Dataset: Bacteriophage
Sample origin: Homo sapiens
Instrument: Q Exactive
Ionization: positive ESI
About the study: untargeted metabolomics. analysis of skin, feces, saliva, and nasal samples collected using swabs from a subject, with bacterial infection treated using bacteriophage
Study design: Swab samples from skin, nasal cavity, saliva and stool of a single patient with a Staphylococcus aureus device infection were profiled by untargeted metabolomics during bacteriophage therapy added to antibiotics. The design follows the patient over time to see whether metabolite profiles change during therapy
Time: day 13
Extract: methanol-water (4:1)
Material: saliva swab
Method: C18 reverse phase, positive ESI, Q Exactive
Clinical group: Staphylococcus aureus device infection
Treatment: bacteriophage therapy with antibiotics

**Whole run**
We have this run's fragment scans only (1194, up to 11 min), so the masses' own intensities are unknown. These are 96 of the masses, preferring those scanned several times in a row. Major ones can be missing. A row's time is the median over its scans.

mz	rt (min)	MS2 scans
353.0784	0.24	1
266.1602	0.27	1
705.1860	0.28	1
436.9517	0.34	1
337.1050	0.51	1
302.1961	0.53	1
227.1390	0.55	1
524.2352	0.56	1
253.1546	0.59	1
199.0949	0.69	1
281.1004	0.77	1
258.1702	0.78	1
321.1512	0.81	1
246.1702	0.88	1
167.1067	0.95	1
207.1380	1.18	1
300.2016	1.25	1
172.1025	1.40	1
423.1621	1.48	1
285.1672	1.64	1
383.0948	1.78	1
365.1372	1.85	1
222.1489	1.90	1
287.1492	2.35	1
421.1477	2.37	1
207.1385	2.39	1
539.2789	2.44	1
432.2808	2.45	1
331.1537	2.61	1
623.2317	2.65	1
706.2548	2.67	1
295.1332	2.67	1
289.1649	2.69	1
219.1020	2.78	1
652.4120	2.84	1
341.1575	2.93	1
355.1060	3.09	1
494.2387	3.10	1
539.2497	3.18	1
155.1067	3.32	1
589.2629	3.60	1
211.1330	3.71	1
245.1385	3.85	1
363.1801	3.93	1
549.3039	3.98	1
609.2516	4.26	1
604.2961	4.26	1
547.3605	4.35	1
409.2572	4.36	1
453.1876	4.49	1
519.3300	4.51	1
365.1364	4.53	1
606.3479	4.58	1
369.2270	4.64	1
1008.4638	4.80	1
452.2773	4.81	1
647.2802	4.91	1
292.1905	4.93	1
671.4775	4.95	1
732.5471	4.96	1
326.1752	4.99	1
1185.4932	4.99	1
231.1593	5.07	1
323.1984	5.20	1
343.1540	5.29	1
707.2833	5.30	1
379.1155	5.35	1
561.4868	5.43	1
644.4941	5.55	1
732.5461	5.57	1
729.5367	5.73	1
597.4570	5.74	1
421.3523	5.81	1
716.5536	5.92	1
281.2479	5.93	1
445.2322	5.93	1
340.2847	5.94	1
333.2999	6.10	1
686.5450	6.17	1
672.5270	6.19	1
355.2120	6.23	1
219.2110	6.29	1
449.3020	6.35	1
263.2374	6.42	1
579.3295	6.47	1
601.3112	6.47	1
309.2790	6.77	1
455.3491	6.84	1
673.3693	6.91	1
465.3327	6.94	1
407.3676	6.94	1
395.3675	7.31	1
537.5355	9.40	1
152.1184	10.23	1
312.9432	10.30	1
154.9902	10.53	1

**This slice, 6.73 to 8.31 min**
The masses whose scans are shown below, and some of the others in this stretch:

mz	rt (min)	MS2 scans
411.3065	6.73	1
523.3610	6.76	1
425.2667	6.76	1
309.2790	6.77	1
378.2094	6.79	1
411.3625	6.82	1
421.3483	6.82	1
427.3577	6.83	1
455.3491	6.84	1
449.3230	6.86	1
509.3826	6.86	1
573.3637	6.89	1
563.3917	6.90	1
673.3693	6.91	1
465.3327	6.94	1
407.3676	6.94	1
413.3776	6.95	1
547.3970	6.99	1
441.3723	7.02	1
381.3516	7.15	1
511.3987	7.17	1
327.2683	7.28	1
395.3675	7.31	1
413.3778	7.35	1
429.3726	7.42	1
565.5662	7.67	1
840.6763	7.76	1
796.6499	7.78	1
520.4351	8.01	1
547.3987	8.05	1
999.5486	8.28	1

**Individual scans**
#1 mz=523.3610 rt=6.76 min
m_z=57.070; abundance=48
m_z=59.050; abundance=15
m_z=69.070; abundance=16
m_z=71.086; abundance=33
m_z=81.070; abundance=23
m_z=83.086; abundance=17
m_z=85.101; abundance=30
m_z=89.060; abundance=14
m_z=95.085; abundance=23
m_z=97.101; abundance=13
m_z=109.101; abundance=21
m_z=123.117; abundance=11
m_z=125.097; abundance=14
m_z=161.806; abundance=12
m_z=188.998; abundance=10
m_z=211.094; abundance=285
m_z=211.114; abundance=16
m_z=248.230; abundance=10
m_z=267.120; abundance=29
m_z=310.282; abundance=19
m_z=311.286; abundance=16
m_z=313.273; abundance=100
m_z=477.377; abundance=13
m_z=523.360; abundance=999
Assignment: Best ion formula, uncertain: C28H52NaO7+.
Fragment ions: 523.360 C28H52NaO7+ precursor; 313.273 C19H37O3+; 267.120 C12H20NaO5+; 211.094 C9H16NaO4+; 125.097 C8H13O+; 109.101 C8H13+; 97.101 C7H13+; 95.085 C7H11+; 85.101 C6H13+; 83.086 C6H11+; 81.070 C6H9+; 71.086 C5H11+; 69.070 C5H9+; 59.050 C3H7O+; 57.070 C4H9+

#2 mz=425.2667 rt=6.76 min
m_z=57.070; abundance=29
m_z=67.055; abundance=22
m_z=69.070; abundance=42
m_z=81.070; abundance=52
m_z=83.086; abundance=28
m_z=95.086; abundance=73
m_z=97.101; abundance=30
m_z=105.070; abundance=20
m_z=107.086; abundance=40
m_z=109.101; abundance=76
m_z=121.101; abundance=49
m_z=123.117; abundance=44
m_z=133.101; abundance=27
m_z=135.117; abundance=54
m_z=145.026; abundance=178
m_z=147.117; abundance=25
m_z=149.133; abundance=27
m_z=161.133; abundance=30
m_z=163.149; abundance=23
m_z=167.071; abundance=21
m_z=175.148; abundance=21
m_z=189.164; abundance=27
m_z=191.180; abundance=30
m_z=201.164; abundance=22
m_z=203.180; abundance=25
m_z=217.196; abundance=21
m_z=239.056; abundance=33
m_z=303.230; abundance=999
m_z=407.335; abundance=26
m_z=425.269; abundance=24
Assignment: C25H38NaO4+; most likely C25H38O4 as [M+Na]+. No structure assigned. (p = 0.78).
Fragment ions: 425.269 C25H38NaO4+ precursor; 303.230 C18H32NaO2+; 145.026 C7H6NaO2+; 135.117 C10H15+; 123.117 C9H15+; 121.101 C9H13+; 109.101 C8H13+; 95.086 C7H11+; 81.070 C6H9+; 69.070 C5H9+

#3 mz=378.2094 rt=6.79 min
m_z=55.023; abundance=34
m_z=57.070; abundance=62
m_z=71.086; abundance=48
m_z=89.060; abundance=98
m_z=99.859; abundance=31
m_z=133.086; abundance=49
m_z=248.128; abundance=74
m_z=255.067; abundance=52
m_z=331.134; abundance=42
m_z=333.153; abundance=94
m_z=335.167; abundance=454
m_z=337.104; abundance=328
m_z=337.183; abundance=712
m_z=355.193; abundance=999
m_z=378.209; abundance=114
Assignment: Fragments with one fitting formula: 89.060 C4H9O2+, 57.070 C4H9+.

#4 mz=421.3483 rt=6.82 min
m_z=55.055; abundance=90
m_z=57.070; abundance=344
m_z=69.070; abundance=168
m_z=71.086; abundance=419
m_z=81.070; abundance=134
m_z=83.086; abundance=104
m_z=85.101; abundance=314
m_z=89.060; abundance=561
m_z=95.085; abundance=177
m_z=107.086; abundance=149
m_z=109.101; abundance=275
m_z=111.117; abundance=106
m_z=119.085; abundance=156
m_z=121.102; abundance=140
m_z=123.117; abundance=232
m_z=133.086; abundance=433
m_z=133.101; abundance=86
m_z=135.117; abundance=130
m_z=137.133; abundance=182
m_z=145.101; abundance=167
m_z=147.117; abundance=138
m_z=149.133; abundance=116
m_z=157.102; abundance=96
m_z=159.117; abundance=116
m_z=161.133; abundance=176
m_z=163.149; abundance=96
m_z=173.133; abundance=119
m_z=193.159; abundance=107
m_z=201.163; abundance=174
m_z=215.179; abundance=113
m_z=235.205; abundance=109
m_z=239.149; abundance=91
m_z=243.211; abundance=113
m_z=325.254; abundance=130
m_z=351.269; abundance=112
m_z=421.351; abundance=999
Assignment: Fragments with one fitting formula: 163.149 C12H19+, 161.133 C12H17+, 159.117 C12H15+, 157.102 C12H13+, 149.133 C11H17+, 147.117 C11H15+, 145.101 C11H13+, 137.133 C10H17+, 135.117 C10H15+, 133.101 C10H13+, 133.086 C6H13O3+, 123.117 C9H15+, 121.102 C9H13+, 119.085 C9H11+, 111.117 C8H15+, 109.101 C8H13+, 107.086 C8H11+, 95.085 C7H11+, 89.060 C4H9O2+, 85.101 C6H13+, 83.086 C6H11+, 81.070 C6H9+, 71.086 C5H11+, 69.070 C5H9+, 57.070 C4H9+.

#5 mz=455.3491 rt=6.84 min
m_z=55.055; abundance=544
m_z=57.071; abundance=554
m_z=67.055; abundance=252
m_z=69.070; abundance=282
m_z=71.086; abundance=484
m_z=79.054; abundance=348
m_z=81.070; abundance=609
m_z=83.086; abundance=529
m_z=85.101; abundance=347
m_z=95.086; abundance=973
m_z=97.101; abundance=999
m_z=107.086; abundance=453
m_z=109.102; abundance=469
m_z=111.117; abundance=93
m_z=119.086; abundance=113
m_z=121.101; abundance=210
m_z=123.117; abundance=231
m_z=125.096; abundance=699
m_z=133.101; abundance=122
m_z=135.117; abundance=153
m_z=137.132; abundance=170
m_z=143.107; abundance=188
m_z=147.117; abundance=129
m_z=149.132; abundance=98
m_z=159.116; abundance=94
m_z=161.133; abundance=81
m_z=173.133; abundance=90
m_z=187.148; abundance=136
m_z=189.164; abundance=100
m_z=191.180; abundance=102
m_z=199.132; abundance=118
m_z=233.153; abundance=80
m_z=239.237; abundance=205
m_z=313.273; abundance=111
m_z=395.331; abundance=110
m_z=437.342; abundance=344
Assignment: Fragments with one fitting formula: 173.133 C13H17+, 161.133 C12H17+, 149.132 C11H17+, 147.117 C11H15+, 143.107 C8H15O2+, 137.132 C10H17+, 135.117 C10H15+, 133.101 C10H13+, 125.096 C8H13O+, 123.117 C9H15+, 121.101 C9H13+, 119.086 C9H11+, 111.117 C8H15+, 109.102 C8H13+, 107.086 C8H11+, 97.101 C7H13+, 95.086 C7H11+, 85.101 C6H13+, 83.086 C6H11+, 81.070 C6H9+, 79.054 C6H7+, 71.086 C5H11+, 69.070 C5H9+, 67.055 C5H7+, 55.055 C4H7+.

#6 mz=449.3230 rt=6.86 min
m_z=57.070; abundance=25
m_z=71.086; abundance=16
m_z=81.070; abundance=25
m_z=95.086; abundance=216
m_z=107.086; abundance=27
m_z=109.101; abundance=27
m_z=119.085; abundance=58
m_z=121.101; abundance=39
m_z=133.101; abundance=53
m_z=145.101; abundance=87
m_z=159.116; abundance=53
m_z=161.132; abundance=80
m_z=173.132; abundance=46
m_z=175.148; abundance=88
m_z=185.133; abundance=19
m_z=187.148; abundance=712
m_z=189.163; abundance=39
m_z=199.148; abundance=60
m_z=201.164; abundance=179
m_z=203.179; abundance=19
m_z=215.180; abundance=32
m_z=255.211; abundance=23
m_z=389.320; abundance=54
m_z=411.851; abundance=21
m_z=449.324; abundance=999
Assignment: Ranked ion formulas (unconfirmed): C22H45N2O7+ 0.26. Fragments with one fitting formula: 161.132 C12H17+, 159.116 C12H15+, 145.101 C11H13+, 133.101 C10H13+, 121.101 C9H13+, 119.085 C9H11+, 95.086 C7H11+.

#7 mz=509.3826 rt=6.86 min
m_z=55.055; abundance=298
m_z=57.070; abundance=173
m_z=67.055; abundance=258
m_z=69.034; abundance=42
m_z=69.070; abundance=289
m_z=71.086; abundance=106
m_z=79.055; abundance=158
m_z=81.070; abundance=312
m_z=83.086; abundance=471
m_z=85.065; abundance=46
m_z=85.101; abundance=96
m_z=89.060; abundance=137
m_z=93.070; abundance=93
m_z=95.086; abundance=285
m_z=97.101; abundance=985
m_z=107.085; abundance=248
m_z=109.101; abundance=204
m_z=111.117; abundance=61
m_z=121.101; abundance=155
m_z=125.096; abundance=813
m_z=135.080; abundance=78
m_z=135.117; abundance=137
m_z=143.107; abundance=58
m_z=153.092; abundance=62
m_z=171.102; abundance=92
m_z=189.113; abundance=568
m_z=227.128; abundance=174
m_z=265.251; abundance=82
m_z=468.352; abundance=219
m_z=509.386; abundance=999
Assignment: Best ion formula, uncertain: C30H53O6+. (p = 0.59).
Fragment ions: 509.386 C30H53O6+ precursor; 227.128 C12H19O4+; 189.113 C9H17O4+; 171.102 C9H15O3+; 153.092 C9H13O2+; 143.107 C8H15O2+; 135.117 C10H15+; 135.080 C9H11O+; 125.096 C8H13O+; 121.101 C9H13+; 111.117 C8H15+; 109.101 C8H13+; 107.085 C8H11+; 97.101 C7H13+; 95.086 C7H11+; 93.070 C7H9+; 85.101 C6H13+; 85.065 C5H9O+; 83.086 C6H11+; 81.070 C6H9+; 79.055 C6H7+; 71.086 C5H11+; 69.070 C5H9+; 69.034 C4H5O+; 67.055 C5H7+; 57.070 C4H9+; 55.055 C4H7+

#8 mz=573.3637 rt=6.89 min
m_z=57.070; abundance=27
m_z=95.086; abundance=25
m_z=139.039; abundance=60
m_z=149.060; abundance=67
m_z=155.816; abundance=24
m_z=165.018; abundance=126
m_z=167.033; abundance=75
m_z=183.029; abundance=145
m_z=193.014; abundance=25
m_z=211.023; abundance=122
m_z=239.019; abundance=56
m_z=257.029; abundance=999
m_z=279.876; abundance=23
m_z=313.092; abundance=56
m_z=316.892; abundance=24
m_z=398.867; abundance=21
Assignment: Best ion formula, uncertain: C30H53O10+. Another ion of the same compound would help confirm this. (p = 0.69).
Fragment ions: 313.092 C14H17O8+; 257.029 C10H9O8+; 239.019 C10H7O7+; 211.023 C9H7O6+; 183.029 C8H7O5+; 167.033 C8H7O4+; 165.018 C8H5O4+; 149.060 C9H9O2+; 139.039 C7H7O3+

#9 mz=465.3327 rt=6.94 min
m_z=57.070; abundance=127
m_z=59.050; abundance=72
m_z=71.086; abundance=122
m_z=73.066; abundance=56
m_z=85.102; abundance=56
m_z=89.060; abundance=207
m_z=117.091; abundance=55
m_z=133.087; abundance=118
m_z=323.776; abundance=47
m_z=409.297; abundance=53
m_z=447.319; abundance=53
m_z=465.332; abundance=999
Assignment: Fragments with one fitting formula: 133.087 C6H13O3+, 117.091 C6H13O2+, 89.060 C4H9O2+, 85.102 C6H13+, 71.086 C5H11+, 59.050 C3H7O+, 57.070 C4H9+.

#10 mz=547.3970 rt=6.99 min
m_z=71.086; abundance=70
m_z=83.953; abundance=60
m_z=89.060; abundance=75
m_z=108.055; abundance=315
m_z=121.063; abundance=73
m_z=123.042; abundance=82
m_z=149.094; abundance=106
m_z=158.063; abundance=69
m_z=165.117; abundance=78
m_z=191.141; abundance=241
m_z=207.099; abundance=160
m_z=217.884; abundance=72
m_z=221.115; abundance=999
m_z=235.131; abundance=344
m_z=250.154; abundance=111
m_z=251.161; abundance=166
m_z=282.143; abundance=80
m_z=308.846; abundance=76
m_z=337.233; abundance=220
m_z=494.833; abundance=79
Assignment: Best ion formula, uncertain: C31H56NaO6+. Another ion of the same compound would help confirm this. (p = 0.69).
Fragment ions: 251.161 C13H24NaO3+; 235.131 C12H20NaO3+; 221.115 C11H18NaO3+; 207.099 C10H16NaO3+; 191.141 C11H20NaO+; 149.094 C8H14NaO+; 123.042 C5H8NaO2+; 121.063 C6H10NaO+; 71.086 C5H11+

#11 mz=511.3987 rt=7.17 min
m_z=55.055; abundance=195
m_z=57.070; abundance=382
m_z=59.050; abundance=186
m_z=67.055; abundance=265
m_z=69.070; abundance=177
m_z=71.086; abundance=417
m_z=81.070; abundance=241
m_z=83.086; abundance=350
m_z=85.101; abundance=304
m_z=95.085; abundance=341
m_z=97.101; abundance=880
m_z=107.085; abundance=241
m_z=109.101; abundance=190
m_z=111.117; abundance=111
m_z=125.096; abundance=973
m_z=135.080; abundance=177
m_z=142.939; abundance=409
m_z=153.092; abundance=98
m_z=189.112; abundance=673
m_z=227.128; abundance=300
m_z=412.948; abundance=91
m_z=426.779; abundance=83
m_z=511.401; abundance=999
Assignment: Best ion formula, uncertain: C30H55O6+. (p = 0.81). Class: Glycerolipids.
Fragment ions: 511.401 C30H55O6+ precursor; 227.128 C12H19O4+; 189.112 C9H17O4+; 153.092 C9H13O2+; 135.080 C9H11O+; 125.096 C8H13O+; 111.117 C8H15+; 109.101 C8H13+; 107.085 C8H11+; 97.101 C7H13+; 95.085 C7H11+; 85.101 C6H13+; 83.086 C6H11+; 81.070 C6H9+; 71.086 C5H11+; 69.070 C5H9+; 67.055 C5H7+; 59.050 C3H7O+; 57.070 C4H9+; 55.055 C4H7+

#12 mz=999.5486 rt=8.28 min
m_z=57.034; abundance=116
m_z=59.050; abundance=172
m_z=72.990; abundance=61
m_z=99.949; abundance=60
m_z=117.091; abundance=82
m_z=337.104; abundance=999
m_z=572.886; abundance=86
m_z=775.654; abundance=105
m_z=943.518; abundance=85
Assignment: Fragments with one fitting formula: 117.091 C6H13O2+, 59.050 C3H7O+, 57.034 C3H5O+.

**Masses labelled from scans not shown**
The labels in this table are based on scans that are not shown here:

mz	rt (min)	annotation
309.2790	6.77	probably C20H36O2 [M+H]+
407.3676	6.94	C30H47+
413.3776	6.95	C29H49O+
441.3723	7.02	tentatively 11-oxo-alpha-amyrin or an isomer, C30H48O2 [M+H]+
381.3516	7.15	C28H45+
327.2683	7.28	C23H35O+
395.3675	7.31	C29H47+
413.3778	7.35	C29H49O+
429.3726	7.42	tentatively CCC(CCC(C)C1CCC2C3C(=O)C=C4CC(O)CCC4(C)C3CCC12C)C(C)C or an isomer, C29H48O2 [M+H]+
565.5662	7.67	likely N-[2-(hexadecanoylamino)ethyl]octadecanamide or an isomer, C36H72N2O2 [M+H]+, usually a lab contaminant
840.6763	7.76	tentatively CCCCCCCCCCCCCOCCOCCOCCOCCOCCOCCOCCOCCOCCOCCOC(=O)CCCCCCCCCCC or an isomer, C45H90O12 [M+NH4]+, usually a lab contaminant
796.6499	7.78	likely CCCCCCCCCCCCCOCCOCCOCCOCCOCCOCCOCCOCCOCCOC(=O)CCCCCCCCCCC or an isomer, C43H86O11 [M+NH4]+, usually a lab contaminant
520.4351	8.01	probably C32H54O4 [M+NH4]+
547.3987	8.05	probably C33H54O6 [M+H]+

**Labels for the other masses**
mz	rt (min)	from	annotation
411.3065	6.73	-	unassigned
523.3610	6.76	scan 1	tentatively C28H52NaO7+
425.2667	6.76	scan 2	probably C25H38O4 [M+Na]+
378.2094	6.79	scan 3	unassigned
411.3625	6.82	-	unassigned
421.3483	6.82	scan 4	unassigned
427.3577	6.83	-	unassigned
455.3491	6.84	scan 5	unassigned
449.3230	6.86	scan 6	unassigned
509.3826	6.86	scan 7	tentatively C30H53O6+
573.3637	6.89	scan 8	tentatively C30H53O10+
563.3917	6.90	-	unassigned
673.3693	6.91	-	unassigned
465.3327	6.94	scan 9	unassigned
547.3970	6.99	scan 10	tentatively C31H56NaO6+
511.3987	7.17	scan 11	tentatively C30H55O6+
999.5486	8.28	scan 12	unassigned